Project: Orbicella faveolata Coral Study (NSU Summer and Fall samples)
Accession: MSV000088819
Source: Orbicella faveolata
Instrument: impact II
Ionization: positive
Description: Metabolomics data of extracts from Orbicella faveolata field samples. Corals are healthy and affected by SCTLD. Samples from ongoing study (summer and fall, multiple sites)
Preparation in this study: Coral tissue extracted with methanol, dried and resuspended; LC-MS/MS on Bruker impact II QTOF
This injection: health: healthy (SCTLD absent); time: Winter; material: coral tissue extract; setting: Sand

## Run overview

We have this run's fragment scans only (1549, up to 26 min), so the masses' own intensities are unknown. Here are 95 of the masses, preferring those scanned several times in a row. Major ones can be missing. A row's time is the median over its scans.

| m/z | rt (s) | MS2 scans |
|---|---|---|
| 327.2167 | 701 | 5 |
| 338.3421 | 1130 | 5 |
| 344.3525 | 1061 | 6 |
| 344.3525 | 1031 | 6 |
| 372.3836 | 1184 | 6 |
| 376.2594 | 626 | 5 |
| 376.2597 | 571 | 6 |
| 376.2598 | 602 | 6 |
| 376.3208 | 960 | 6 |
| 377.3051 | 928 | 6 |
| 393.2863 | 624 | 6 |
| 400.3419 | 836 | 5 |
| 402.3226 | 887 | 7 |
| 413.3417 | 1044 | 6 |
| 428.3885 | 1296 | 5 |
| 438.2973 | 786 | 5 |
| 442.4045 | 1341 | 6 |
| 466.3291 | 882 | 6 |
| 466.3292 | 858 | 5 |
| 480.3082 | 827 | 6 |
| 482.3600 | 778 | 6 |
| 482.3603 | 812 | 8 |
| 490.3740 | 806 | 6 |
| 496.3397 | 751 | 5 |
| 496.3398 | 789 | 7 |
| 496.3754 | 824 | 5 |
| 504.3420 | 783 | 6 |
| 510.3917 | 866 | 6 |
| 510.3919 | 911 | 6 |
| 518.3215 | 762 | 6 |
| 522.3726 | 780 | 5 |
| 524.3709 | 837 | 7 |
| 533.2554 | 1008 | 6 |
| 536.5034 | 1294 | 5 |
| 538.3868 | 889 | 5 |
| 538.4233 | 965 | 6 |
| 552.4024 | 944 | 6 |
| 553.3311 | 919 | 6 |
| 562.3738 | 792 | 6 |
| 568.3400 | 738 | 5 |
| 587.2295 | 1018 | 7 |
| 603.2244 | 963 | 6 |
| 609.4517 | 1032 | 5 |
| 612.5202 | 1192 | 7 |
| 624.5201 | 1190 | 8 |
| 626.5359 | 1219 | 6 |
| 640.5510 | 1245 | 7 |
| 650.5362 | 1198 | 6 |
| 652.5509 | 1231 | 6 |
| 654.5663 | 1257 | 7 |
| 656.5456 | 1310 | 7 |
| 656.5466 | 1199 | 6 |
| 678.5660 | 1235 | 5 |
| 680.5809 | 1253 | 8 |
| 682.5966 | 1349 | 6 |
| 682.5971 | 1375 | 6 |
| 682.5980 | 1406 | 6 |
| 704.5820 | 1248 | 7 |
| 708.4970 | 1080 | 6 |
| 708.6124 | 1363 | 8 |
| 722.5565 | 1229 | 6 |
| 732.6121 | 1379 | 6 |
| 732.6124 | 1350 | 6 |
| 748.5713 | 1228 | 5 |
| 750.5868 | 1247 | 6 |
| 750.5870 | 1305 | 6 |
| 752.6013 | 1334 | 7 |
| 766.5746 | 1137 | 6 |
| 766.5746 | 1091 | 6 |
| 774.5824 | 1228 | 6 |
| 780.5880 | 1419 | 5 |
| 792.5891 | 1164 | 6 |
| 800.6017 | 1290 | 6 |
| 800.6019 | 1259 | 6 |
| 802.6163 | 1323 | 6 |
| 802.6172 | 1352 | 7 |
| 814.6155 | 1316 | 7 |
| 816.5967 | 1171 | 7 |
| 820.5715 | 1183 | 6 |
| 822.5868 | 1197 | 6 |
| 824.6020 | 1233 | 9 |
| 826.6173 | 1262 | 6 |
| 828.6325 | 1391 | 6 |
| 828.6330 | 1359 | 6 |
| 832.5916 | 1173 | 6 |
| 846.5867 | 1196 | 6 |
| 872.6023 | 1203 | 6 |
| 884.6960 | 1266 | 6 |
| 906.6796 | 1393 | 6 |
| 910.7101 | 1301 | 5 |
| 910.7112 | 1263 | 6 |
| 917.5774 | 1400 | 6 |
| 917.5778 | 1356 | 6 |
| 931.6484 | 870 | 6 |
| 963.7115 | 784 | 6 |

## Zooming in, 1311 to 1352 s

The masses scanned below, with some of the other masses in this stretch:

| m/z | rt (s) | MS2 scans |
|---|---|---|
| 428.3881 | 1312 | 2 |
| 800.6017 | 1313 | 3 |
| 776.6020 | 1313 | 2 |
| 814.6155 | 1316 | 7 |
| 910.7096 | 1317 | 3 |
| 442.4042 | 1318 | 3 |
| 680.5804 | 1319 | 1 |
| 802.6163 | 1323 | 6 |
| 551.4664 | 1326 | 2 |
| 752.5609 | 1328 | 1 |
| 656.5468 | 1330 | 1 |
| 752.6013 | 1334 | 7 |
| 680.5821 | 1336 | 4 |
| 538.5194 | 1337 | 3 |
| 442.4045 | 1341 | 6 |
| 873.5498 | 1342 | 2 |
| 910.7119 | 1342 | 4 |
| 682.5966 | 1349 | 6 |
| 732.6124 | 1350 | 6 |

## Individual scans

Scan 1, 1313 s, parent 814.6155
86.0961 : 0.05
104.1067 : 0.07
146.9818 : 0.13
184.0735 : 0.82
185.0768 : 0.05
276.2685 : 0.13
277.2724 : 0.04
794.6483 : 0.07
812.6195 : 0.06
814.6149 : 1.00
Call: Low-mass fragments fit 104.1067 C5H14NO+, 86.0961 C5H12N+.

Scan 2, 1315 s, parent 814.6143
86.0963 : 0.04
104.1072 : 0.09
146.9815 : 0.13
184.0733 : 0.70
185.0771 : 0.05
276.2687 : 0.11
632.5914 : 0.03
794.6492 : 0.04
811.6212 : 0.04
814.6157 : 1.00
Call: Low-mass fragments fit 104.1072 C5H14NO+, 86.0963 C5H12N+.

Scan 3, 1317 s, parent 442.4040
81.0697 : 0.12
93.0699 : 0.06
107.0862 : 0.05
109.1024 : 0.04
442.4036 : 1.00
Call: Composition C30H52NO+; not identified further. This scan alone may not settle the call. Estimated probability 0.96.
Peaks: 442.4036: precursor | 107.0862: C8H11+ | 93.0699: C7H9+ | 81.0697: C6H9+

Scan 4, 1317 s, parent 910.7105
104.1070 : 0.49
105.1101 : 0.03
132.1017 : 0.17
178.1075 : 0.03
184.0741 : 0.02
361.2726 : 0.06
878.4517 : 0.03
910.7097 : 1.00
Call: Ion formula probably C56H96NO8+.
Peaks: 910.7097: precursor | 361.2726: C23H37O3+ | 178.1075: C7H16NO4+ | 132.1017: C6H14NO2+ | 104.1070: C5H14NO+

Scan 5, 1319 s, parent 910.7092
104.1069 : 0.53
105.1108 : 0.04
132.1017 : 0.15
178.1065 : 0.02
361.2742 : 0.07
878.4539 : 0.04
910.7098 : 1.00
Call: Ion formula probably C56H96NO8+.
Peaks: 910.7098: precursor | 361.2742: C23H37O3+ | 178.1065: C7H16NO4+ | 132.1017: C6H14NO2+ | 104.1069: C5H14NO+

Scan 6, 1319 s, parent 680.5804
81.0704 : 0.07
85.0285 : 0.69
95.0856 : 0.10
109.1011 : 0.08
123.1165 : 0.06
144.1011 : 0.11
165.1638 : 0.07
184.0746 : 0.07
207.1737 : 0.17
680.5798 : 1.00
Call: Low-mass fragments fit 165.1638 C12H21+, 123.1165 C9H15+, 109.1011 C8H13+, 95.0856 C7H11+, 85.0285 C4H5O2+, 81.0704 C6H9+.

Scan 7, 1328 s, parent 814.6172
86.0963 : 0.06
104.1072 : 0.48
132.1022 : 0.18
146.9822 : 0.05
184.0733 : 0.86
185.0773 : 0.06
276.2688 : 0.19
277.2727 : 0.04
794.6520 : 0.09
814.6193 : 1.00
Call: Low-mass fragments fit 132.1022 C6H14NO2+, 104.1072 C5H14NO+, 86.0963 C5H12N+.

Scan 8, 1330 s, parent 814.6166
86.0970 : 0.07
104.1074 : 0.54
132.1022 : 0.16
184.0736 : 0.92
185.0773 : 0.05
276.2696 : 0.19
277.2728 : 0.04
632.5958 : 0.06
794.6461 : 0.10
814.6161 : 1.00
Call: Low-mass fragments fit 132.1022 C6H14NO2+, 104.1074 C5H14NO+, 86.0970 C5H12N+.

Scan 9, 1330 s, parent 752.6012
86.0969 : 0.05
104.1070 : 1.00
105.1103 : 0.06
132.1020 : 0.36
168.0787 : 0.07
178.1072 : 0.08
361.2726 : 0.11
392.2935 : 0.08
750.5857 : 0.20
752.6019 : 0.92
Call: Ion formula probably C44H82NO8+.
Peaks: 752.6019: precursor | 392.2935: C27H38NO+ | 361.2726: C23H37O3+ | 178.1072: C7H16NO4+ | 132.1020: C6H14NO2+ | 104.1070: C5H14NO+ | 86.0969: C5H12N+

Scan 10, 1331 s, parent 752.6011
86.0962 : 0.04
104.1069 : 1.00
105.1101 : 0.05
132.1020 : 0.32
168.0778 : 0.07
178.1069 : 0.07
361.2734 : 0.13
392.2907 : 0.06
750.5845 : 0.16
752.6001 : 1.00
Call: Ion formula probably C44H82NO8+.
Peaks: 752.6001: precursor | 361.2734: C23H37O3+ | 178.1069: C7H16NO4+ | 132.1020: C6H14NO2+ | 104.1069: C5H14NO+ | 86.0962: C5H12N+

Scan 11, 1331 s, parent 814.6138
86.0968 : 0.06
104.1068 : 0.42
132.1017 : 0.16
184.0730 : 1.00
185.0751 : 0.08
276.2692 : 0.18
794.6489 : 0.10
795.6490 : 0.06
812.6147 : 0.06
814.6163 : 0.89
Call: Low-mass fragments fit 104.1068 C5H14NO+, 86.0968 C5H12N+.

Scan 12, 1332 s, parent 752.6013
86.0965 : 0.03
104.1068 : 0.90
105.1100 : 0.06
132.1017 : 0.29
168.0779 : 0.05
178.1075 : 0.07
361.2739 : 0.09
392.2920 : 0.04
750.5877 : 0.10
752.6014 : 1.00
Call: Ion formula probably C44H82NO8+.
Peaks: 752.6014: precursor | 361.2739: C23H37O3+ | 178.1075: C7H16NO4+ | 132.1017: C6H14NO2+ | 104.1068: C5H14NO+

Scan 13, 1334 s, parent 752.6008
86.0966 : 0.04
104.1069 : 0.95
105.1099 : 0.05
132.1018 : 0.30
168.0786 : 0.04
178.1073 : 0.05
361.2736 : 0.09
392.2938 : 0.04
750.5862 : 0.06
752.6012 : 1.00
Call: Ion formula probably C44H82NO8+.
Peaks: 752.6012: precursor | 361.2736: C23H37O3+ | 178.1073: C7H16NO4+ | 132.1018: C6H14NO2+ | 104.1069: C5H14NO+

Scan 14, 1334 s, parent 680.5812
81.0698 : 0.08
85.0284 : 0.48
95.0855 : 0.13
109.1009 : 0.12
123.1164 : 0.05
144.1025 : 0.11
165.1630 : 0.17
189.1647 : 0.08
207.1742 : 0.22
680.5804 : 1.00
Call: Ranked ion formulas (unconfirmed): C41H78NO6+ 0.87. Assuming C41H78NO6+: peaks explained: 207.1742 C14H23O+, 189.1647 C14H21+, 165.1630 C12H21+, 123.1164 C9H15+, 109.1009 C8H13+, 95.0855 C7H11+, 85.0284 C4H5O2+, 81.0698 C6H9+.

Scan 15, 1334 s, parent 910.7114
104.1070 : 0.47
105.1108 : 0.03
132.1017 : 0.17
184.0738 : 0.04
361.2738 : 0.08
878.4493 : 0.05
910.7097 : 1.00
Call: Ion formula probably C56H96NO8+.
Peaks: 910.7097: precursor | 361.2738: C23H37O3+ | 132.1017: C6H14NO2+ | 104.1070: C5H14NO+

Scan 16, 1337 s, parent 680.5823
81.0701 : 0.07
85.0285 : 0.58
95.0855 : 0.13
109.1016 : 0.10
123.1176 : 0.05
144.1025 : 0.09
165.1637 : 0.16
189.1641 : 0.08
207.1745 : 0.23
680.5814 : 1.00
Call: Ranked ion formulas (unconfirmed): C41H78NO6+ 0.88. Assuming C41H78NO6+: assigned ions: 207.1745 C14H23O+, 189.1641 C14H21+, 165.1637 C12H21+, 123.1176 C9H15+, 109.1016 C8H13+, 95.0855 C7H11+, 85.0285 C4H5O2+, 81.0701 C6H9+.

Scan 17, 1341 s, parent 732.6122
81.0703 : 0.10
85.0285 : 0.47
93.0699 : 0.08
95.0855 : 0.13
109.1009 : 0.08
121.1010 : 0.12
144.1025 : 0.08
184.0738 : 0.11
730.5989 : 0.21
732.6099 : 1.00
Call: Ranked ion formulas (unconfirmed): C45H82NO6+ 0.89. Assuming C45H82NO6+: fragments: 121.1010 C9H13+, 109.1009 C8H13+, 95.0855 C7H11+, 93.0699 C7H9+, 85.0285 C4H5O2+, 81.0703 C6H9+.

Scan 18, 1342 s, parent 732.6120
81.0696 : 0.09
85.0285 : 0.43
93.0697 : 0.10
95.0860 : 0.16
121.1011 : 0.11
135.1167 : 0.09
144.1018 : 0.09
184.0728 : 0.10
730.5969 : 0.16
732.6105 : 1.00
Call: Ranked ion formulas (unconfirmed): C45H82NO6+ 0.82. Assuming C45H82NO6+: assigned product ions: 135.1167 C10H15+, 121.1011 C9H13+, 95.0860 C7H11+, 93.0697 C7H9+, 85.0285 C4H5O2+, 81.0696 C6H9+.

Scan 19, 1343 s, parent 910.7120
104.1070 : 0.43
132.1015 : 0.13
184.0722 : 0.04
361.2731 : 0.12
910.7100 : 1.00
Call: Ion formula probably C56H96NO8+.
Peaks: 910.7100: precursor | 361.2731: C23H37O3+ | 132.1015: C6H14NO2+ | 104.1070: C5H14NO+

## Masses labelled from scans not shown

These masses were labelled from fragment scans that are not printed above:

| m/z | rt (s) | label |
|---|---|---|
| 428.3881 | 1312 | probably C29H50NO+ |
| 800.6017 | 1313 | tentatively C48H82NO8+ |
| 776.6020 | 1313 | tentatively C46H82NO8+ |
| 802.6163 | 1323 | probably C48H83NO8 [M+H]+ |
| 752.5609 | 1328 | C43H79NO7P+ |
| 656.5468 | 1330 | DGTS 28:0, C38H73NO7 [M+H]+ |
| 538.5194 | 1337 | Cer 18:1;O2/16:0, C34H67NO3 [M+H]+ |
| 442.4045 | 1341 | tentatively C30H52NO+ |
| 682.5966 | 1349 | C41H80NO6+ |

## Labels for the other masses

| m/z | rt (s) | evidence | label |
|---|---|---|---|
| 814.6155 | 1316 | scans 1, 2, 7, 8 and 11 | unknown |
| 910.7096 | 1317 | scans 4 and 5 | tentatively C56H96NO8+ |
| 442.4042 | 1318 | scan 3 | probably C30H52NO+ |
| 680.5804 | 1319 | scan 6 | unknown |
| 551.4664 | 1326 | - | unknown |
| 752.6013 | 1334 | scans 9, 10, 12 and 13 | tentatively C44H82NO8+ |
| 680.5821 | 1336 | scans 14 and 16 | unknown |
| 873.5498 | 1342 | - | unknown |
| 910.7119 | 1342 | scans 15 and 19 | tentatively C56H96NO8+ |
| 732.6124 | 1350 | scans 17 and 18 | unknown |